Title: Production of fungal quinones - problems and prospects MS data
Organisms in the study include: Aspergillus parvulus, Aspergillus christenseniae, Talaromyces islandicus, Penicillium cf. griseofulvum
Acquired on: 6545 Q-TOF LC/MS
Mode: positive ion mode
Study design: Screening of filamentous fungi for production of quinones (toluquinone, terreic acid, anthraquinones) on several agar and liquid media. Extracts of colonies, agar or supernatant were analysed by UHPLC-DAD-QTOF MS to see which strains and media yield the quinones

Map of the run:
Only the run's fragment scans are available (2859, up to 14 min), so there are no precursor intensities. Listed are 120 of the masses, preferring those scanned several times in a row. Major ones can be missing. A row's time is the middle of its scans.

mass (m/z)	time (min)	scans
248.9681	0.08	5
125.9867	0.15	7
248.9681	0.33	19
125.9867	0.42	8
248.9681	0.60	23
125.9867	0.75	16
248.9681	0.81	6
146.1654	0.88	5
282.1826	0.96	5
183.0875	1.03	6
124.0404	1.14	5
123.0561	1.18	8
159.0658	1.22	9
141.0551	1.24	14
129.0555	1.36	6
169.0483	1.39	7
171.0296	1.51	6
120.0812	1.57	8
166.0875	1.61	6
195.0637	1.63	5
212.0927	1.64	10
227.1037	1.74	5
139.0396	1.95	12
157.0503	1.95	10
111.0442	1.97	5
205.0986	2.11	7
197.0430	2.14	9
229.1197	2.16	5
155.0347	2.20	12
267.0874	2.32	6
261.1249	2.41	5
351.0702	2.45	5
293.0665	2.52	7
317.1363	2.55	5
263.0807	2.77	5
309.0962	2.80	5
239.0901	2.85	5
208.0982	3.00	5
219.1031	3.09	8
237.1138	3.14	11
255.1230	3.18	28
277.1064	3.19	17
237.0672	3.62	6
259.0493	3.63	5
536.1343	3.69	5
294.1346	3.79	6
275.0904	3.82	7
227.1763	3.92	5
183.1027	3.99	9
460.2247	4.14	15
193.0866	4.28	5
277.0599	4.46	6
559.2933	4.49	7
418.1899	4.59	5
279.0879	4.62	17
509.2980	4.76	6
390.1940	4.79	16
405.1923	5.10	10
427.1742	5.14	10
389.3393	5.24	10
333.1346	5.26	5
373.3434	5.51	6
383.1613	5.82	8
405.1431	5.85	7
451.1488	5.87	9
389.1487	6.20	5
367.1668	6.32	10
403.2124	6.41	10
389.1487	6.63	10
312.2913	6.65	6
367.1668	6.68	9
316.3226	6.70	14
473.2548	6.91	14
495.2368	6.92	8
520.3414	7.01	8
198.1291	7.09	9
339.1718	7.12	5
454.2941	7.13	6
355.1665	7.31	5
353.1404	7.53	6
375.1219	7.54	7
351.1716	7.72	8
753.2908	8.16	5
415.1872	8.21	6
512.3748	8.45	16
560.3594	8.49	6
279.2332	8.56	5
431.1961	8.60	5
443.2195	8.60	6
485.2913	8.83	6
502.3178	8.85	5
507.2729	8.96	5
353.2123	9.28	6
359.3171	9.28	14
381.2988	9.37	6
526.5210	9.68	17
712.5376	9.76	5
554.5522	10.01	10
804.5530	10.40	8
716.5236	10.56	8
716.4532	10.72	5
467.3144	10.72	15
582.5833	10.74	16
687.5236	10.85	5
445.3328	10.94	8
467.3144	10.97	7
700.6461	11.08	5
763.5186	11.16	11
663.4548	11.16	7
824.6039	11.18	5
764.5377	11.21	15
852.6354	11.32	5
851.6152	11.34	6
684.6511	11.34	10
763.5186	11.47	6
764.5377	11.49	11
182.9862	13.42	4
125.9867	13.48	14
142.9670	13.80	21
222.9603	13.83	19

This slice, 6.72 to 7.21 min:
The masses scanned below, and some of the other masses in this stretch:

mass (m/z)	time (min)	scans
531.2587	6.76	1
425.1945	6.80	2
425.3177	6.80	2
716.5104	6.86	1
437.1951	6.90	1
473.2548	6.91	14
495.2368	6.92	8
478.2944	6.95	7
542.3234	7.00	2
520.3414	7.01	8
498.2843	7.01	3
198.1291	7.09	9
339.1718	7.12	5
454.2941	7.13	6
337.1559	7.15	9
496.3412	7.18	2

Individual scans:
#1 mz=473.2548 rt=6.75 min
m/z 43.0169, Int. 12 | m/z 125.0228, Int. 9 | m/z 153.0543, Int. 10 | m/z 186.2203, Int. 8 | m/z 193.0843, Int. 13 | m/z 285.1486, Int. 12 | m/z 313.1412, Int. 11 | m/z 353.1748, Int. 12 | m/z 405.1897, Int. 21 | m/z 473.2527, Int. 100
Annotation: Mass differences fit C5H8 to 405.1897. C27H37O7+; most likely C27H36O7 as [M+H]+. No structure assigned. A better scan would help confirm this.

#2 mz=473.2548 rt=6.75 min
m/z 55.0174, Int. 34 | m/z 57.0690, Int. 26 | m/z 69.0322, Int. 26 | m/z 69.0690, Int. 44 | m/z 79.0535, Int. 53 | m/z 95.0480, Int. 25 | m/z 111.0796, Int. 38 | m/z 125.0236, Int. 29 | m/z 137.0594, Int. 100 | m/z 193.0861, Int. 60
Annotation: Assigned ions: 193.0861 C11H13O3+, 137.0594 C8H9O2+, 79.0535 C6H7+, 69.0690 C5H9+. Best ion formula, uncertain: C27H37O7+.

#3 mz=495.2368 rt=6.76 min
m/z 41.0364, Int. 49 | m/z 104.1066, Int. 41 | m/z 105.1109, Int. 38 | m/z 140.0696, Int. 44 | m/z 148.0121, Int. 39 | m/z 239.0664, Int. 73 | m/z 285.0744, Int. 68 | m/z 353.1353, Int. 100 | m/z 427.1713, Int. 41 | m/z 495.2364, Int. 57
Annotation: Appears at about the same time as scan 1, and the two masses fit one molecule, C27H36O7, as [M+H]+ there and [M+Na]+ here. Without that clue: Mass differences fit C5H8 to 427.1713. By mass alone: 104.1066 C5H14NO+. No formula scored well. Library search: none.

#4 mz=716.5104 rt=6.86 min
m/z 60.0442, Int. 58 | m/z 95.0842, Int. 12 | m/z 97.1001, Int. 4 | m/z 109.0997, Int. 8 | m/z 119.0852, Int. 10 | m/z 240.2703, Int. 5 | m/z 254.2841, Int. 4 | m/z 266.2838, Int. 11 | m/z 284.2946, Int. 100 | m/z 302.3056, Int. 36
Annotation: By mass alone: 119.0852 C9H11+, 60.0442 C2H6NO+. Formula candidates: C42H70NO8+ 0.22. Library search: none.

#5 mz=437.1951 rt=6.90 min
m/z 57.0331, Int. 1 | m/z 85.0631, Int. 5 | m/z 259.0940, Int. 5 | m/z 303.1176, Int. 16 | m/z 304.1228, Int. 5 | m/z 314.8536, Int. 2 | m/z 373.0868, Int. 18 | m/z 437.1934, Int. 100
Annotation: Best ion formula, uncertain: C24H30NaO6+. A better scan would help confirm this.

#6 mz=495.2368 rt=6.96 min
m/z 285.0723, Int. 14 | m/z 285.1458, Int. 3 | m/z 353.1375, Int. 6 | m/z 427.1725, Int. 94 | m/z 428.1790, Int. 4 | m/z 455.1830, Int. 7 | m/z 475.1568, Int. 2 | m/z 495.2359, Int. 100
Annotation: This mass peaks at the same time as that of scan 1, and together they fit one molecule, C27H36O7, as [M+H]+ there and [M+Na]+ here. That would make the ion C27H36NaO7+.
Candidates for C27H36O7 [M+Na]+, with the chance of each: Avertoxin A, CCC1OC2OC(C=CC=CC=Cc3oc(=O)cc(OCC=C(C)C)c3C)C(O)C2(C)C1(C)O, p=0.39; C=CC(C)(C)Oc1ccc(C=CC(OC)=C(C)C(=COC)C(=O)OC)cc1OCC1OC1(C)C, p=0.09; 9-Methoxystrobilurin K, C=CC(C)(C)OC1COc2ccc(C=CC(OC)=C(C)C(=COC)C(=O)OC)cc2OC1(C)C, p=0.05; 9-methoxystrobilurin G, COC=C(C(=O)OC)C(C)=C(C=Cc1ccc2c(c1)OC(C)(C)C(OCC=C(C)C)CO2)OC, p=0.05; 9-methoxystrobilurin L, C=CC(C)(C)OC(C)(C)C1COc2ccc(C=CC(OC)=C(C)C(=COC)C(=O)OC)cc2O1, p=0.04; not listed, p=0.38

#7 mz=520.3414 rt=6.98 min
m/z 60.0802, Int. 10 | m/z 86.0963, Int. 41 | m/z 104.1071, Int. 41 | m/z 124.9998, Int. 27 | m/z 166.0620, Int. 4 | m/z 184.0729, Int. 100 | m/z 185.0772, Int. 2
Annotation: Assigned product ions: 184.0729 C5H15NO4P+, 104.1071 C5H14NO+, 86.0963 C5H12N+. Level 3: LPC 18:2 | C26H50NO7P | [M+H]+.

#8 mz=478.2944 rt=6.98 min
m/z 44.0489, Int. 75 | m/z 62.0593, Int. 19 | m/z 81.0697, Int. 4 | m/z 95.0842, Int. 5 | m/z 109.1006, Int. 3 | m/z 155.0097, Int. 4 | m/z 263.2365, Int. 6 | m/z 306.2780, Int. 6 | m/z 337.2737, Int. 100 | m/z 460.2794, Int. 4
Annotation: Fragment formulas: 337.2737 C21H37O3+, 62.0593 C2H8NO+, 44.0489 C2H6N+. Lipid: LPE 18:2 (C23H44NO7P, [M+H]+).

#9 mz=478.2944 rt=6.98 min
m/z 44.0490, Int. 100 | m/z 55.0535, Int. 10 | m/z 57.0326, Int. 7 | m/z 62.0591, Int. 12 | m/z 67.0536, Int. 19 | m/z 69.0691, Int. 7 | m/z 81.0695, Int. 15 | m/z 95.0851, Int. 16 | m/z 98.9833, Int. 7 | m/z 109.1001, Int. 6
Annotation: Assigned ions: 95.0851 C7H11+, 81.0695 C6H9+, 67.0536 C5H7+, 62.0591 C2H8NO+, 55.0535 C4H7+, 44.0490 C2H6N+. C23H45NO7P+; most likely C23H44NO7P as [M+H]+. No structure assigned. Class: Glycerophospholipids.

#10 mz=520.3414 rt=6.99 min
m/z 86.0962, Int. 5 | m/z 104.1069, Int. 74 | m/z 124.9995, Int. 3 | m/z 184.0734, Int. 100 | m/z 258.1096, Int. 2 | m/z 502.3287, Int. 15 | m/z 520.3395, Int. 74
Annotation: Fragment formulas: 502.3287 C26H49NO6P+, 184.0734 C5H15NO4P+, 104.1069 C5H14NO+, 86.0962 C5H12N+. LPC 18:2, C26H50NO7P, [M+H]+; lysophosphatidylcholine by its class-specific fragments.

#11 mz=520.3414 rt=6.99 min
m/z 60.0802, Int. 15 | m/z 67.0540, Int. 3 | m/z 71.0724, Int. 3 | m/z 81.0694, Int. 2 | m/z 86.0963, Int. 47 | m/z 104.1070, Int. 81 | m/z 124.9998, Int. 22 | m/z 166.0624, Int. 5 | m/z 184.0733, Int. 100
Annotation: Peaks explained: 184.0733 C5H15NO4P+, 104.1070 C5H14NO+, 86.0963 C5H12N+. Fragments are those of a lysophosphatidylcholine. Mass fits LPC 18:2, C26H50NO7P, as [M+H]+.

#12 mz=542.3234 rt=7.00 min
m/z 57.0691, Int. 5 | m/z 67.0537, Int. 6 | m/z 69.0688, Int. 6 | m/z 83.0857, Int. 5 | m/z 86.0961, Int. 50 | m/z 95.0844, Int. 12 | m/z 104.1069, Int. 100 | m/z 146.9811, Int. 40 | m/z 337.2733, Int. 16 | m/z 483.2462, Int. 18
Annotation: Comes out with scan 7, and together they fit one molecule, C26H50NO7P, as [M+H]+ there and [M+Na]+ here. The ion is then C26H50NNaO7P+.

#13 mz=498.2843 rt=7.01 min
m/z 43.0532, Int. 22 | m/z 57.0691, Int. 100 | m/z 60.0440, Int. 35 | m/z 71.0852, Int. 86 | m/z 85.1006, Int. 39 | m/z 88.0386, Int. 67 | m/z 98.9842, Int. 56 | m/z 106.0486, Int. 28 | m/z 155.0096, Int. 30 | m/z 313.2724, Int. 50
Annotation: Peaks explained: 71.0852 C5H11+, 57.0691 C4H9+. A weak lead: LPS 16:0, C22H44NO9P, [M+H]+.

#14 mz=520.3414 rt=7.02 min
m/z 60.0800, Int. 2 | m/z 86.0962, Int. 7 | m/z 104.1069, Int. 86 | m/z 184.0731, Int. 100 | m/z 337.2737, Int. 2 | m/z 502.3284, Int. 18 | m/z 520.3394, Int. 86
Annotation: Fragments: 502.3284 C26H49NO6P+, 184.0731 C5H15NO4P+, 104.1069 C5H14NO+, 86.0962 C5H12N+. LPC 18:2, C26H50NO7P, [M+H]+; lysophosphatidylcholine by its class-specific fragments.

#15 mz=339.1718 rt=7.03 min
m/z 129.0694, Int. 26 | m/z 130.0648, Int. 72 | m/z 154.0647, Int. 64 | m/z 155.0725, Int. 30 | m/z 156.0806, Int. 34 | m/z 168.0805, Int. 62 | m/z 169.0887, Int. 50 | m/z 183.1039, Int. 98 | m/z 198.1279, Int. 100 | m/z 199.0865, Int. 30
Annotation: Peaks explained: 198.1279 C14H16N+, 168.0805 C12H10N+, 154.0647 C11H8N+, 130.0648 C9H8N+. C20H23N2O3+; most likely C20H22N2O3 as [M+H]+. No structure assigned.

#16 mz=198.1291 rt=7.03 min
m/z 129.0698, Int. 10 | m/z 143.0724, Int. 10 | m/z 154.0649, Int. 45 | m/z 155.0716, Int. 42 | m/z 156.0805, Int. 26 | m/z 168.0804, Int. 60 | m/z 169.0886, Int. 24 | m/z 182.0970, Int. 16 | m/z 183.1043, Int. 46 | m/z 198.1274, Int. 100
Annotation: Assigned ions: 182.0970 C13H12N+, 168.0804 C12H10N+, 156.0805 C11H10N+, 154.0649 C11H8N+. Composition C14H16N+; not identified further.

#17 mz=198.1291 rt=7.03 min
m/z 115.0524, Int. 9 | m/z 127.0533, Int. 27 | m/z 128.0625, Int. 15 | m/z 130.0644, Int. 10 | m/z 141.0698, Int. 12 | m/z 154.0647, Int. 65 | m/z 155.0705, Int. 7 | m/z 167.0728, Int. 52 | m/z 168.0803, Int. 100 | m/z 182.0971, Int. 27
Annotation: Peaks explained: 168.0803 C12H10N+, 154.0647 C11H8N+. Composition C14H16N+; not identified further.

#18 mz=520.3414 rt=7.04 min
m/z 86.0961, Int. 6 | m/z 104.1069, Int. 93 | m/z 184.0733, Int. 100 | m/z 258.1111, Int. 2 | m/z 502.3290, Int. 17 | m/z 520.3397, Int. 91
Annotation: Fragment formulas: 502.3290 C26H49NO6P+, 184.0733 C5H15NO4P+, 104.1069 C5H14NO+, 86.0961 C5H12N+. [M+H]+ of LPC 18:2, C26H50NO7P (rule-based lipid annotation).

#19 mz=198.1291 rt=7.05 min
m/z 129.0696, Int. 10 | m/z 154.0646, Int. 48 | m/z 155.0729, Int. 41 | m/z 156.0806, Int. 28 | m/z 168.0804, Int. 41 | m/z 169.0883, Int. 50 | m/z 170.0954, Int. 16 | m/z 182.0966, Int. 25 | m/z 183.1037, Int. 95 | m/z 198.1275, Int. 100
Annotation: Peaks explained: 168.0804 C12H10N+, 156.0806 C11H10N+, 154.0646 C11H8N+. Composition C14H16N+; not identified further.

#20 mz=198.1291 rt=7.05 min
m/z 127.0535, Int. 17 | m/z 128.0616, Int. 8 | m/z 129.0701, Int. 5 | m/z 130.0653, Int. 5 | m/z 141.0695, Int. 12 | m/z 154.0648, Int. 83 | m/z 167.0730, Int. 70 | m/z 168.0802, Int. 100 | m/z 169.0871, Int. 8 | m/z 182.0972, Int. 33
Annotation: Fragment formulas: 182.0972 C13H12N+, 168.0802 C12H10N+, 154.0648 C11H8N+, 127.0535 C10H7+. Composition C14H16N+; not identified further.

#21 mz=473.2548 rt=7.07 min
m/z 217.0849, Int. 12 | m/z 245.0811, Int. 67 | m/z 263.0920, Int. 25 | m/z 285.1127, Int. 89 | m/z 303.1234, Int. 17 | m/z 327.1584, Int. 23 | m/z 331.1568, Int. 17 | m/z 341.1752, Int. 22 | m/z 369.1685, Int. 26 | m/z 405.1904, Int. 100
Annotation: Mass differences fit C5H8 to 405.1904. Peaks explained: 405.1904 C22H29O7+, 285.1127 C17H17O4+. Tentatively Avertoxin A, CCC1OC2OC(C=CC=CC=Cc3oc(=O)cc(OCC=C(C)C)c3C)C(O)C2(C)C1(C)O (C27H36O7, [M+H]+). Class: Furofurans.
Candidates for C27H36O7 [M+H]+, with the chance of each: Avertoxin A, CCC1OC2OC(C=CC=CC=Cc3oc(=O)cc(OCC=C(C)C)c3C)C(O)C2(C)C1(C)O, p=0.64; not listed, p=0.36

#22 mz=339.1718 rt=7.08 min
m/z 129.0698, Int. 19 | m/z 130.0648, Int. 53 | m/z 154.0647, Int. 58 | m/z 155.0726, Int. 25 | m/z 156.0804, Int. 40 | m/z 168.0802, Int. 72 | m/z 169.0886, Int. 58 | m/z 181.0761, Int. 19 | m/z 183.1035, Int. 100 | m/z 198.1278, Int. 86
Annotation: Assigned product ions: 198.1278 C14H16N+, 168.0802 C12H10N+, 154.0647 C11H8N+. C20H23N2O3+; most likely C20H22N2O3 as [M+H]+. No structure assigned.

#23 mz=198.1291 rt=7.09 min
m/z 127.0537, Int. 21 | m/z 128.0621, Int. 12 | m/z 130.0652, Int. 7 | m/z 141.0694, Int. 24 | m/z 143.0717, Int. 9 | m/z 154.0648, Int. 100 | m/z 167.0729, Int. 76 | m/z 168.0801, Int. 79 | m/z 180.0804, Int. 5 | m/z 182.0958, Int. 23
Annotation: Peaks explained: 182.0958 C13H12N+, 168.0801 C12H10N+, 154.0648 C11H8N+, 141.0694 C11H9+, 130.0652 C9H8N+, 127.0537 C10H7+. Composition C14H16N+; not identified further.

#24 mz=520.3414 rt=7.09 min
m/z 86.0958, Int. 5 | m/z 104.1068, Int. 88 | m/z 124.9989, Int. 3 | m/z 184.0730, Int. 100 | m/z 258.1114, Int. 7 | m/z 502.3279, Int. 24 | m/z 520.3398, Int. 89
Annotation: Assigned product ions: 502.3279 C26H49NO6P+, 258.1114 C15H16NO3+, 184.0730 C5H15NO4P+, 104.1068 C5H14NO+. lysophosphatidylcholine; LPC 18:2; C26H50NO7P; [M+H]+.

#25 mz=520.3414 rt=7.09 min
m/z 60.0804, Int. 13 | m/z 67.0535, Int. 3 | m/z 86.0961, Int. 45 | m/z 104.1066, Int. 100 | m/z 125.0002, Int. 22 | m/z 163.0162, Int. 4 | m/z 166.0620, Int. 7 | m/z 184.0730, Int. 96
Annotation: Assigned product ions: 184.0730 C5H15NO4P+, 104.1066 C5H14NO+, 86.0961 C5H12N+. Lipid: LPC 18:2 (C26H50NO7P, [M+H]+).

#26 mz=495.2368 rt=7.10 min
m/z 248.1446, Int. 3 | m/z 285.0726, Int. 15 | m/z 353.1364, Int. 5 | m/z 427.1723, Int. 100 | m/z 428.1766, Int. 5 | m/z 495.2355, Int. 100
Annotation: Elutes with scan 21, and together they fit one molecule, C27H36O7, as [M+H]+ there and [M+Na]+ here. The ion is then C27H36NaO7+.
Candidates for C27H36O7 [M+Na]+, with the chance of each: Avertoxin A, CCC1OC2OC(C=CC=CC=Cc3oc(=O)cc(OCC=C(C)C)c3C)C(O)C2(C)C1(C)O, p=0.39; C=CC(C)(C)Oc1ccc(C=CC(OC)=C(C)C(=COC)C(=O)OC)cc1OCC1OC1(C)C, p=0.09; 9-Methoxystrobilurin K, C=CC(C)(C)OC1COc2ccc(C=CC(OC)=C(C)C(=COC)C(=O)OC)cc2OC1(C)C, p=0.05; 9-methoxystrobilurin G, COC=C(C(=O)OC)C(C)=C(C=Cc1ccc2c(c1)OC(C)(C)C(OCC=C(C)C)CO2)OC, p=0.05; 9-methoxystrobilurin L, C=CC(C)(C)OC(C)(C)C1COc2ccc(C=CC(OC)=C(C)C(=COC)C(=O)OC)cc2O1, p=0.04; not listed, p=0.38

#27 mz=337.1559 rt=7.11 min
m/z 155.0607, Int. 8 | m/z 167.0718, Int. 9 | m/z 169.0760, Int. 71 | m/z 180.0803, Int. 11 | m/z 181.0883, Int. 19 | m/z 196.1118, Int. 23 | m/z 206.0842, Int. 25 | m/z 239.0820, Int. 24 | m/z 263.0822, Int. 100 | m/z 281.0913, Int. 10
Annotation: Fragments: 263.0822 C16H11N2O2+, 239.0820 C14H11N2O2+, 196.1118 C14H14N+, 169.0760 C11H9N2+. C20H21N2O3+; most likely C20H20N2O3 as [M+H]+. No structure assigned.

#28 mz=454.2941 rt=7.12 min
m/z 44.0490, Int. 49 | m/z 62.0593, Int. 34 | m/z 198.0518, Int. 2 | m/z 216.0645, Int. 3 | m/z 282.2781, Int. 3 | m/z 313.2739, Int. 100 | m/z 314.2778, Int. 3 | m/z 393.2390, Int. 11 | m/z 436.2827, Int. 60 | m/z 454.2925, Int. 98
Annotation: Lipid: LPE 16:0 (C21H44NO7P, [M+H]+).

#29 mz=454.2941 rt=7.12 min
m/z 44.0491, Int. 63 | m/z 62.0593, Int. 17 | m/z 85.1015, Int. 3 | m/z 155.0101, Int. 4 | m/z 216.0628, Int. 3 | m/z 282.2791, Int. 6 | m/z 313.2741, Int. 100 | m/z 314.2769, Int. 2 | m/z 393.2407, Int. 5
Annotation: Peaks explained: 313.2741 C19H37O3+, 44.0491 C2H6N+. LPE 16:0, C21H44NO7P, [M+H]+; lysophosphatidylethanolamine by its class-specific fragments.

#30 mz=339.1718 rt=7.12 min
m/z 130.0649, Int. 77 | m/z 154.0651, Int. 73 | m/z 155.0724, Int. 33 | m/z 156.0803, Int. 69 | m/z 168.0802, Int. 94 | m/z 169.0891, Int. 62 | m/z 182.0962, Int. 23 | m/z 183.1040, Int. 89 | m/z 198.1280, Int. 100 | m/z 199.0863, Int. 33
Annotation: Assigned product ions: 198.1280 C14H16N+, 168.0802 C12H10N+, 154.0651 C11H8N+, 130.0649 C9H8N+. C20H23N2O3+; most likely C20H22N2O3 as [M+H]+. No structure assigned.

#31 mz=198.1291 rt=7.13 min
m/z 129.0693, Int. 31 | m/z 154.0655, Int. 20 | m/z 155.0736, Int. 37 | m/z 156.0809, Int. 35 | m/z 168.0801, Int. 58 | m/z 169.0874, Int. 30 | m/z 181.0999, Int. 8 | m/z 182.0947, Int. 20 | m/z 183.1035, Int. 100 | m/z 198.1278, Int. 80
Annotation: Fragments: 182.0947 C13H12N+, 181.0999 C14H13+, 168.0801 C12H10N+, 156.0809 C11H10N+, 154.0655 C11H8N+, 129.0693 C10H9+. Composition C14H16N+; not identified further.

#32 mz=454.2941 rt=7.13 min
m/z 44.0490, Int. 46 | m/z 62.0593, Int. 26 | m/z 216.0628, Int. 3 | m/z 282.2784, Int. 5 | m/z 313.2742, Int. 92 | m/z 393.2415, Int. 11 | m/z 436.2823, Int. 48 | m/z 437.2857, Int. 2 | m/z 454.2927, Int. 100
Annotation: lysophosphatidylethanolamine; LPE 16:0; C21H44NO7P; [M+H]+.

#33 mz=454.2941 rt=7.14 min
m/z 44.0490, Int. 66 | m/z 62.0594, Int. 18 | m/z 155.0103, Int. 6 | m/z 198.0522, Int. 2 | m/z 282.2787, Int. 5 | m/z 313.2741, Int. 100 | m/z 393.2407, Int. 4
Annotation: Assigned product ions: 313.2741 C19H37O3+, 155.0103 C3H8O5P+, 62.0594 C2H8NO+, 44.0490 C2H6N+. Lipid: LPE 16:0 (C21H44NO7P, [M+H]+).

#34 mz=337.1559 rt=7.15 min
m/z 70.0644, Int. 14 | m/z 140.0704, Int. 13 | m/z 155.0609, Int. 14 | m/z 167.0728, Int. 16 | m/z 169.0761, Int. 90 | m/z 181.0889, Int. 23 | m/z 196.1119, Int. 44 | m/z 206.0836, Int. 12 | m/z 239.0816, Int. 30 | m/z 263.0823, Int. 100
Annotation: Assigned product ions: 263.0823 C16H11N2O2+, 169.0761 C11H9N2+. C20H21N2O3+; most likely C20H20N2O3 as [M+H]+. No structure assigned.

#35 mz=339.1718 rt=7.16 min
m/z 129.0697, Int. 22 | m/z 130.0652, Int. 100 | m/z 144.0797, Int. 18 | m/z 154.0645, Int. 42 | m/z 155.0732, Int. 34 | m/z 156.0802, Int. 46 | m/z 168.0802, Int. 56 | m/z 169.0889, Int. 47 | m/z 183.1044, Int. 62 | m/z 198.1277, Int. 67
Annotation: Assigned product ions: 198.1277 C14H16N+, 168.0802 C12H10N+, 130.0652 C9H8N+. C20H23N2O3+; most likely C20H22N2O3 as [M+H]+. No structure assigned.

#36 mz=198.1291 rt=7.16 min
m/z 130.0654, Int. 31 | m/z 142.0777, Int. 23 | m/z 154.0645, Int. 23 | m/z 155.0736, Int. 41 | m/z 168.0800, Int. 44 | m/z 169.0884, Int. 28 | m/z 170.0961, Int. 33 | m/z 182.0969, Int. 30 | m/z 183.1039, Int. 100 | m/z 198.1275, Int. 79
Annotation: Assigned ions: 182.0969 C13H12N+, 170.0961 C12H12N+, 168.0800 C12H10N+, 130.0654 C9H8N+. Composition C14H16N+; not identified further.

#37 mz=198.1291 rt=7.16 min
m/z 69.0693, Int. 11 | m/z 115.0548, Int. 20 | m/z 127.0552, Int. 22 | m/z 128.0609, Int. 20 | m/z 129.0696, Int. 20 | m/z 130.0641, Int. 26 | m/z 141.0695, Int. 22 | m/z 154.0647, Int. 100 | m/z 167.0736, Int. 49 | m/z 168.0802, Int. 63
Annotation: Assigned ions: 168.0802 C12H10N+, 154.0647 C11H8N+, 130.0641 C9H8N+. Composition C14H16N+; not identified further.

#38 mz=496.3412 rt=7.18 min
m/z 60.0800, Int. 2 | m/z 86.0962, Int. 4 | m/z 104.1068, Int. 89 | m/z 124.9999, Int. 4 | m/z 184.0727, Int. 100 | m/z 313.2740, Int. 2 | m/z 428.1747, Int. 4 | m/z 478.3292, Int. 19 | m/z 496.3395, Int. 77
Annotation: Fragments: 184.0727 C5H15NO4P+, 104.1068 C5H14NO+. Level 3: LPC 16:0 | C24H50NO7P | [M+H]+.

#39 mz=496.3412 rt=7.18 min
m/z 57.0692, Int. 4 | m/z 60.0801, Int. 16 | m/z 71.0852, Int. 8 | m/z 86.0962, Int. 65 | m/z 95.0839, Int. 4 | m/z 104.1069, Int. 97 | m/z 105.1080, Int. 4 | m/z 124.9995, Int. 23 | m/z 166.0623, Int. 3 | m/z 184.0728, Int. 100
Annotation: Peaks explained: 184.0728 C5H15NO4P+, 124.9995 C2H6O4P+, 104.1069 C5H14NO+, 86.0962 C5H12N+. LPC 16:0, C24H50NO7P, [M+H]+; lysophosphatidylcholine by its class-specific fragments.

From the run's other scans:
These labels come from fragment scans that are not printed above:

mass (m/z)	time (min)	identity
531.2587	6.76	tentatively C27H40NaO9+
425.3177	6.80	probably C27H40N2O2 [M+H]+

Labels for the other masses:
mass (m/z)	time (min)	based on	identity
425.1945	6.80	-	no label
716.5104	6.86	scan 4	no label
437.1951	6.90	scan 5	tentatively C24H30NaO6+
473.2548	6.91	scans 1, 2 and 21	tentatively Avertoxin A, C27H36O7 [M+H]+
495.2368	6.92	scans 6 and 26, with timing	probably [M+Na]+ of the molecule that gives 473.2548 (tentatively Avertoxin A)
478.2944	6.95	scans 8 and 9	LPE 18:2, C23H44NO7P [M+H]+
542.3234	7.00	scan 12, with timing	probably [M+Na]+ of the molecule that gives 520.3414 (LPC 18:2)
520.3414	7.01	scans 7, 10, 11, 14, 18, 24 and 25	LPC 18:2, C26H50NO7P [M+H]+
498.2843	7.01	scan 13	tentatively LPS 16:0, C22H44NO9P [M+H]+
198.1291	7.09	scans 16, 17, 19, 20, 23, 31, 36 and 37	C14H16N+
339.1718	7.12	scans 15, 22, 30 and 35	probably C20H22N2O3 [M+H]+
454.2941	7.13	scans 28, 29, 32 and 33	LPE 16:0, C21H44NO7P [M+H]+
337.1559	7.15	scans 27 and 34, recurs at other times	probably C20H20N2O3 [M+H]+ (perhaps background, or a peak's tail)
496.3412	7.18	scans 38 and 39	LPC 16:0, C24H50NO7P [M+H]+

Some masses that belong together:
- At 6.91 min, 2 masses probably come from one molecule, tentatively Avertoxin A (C27H36O7): 473.2548 [M+H]+ and 495.2368 [M+Na]+.
- At 7.01 min, 2 masses probably come from one molecule, LPC 18:2 (C26H50NO7P): 520.3414 [M+H]+ and 542.3234 [M+Na]+.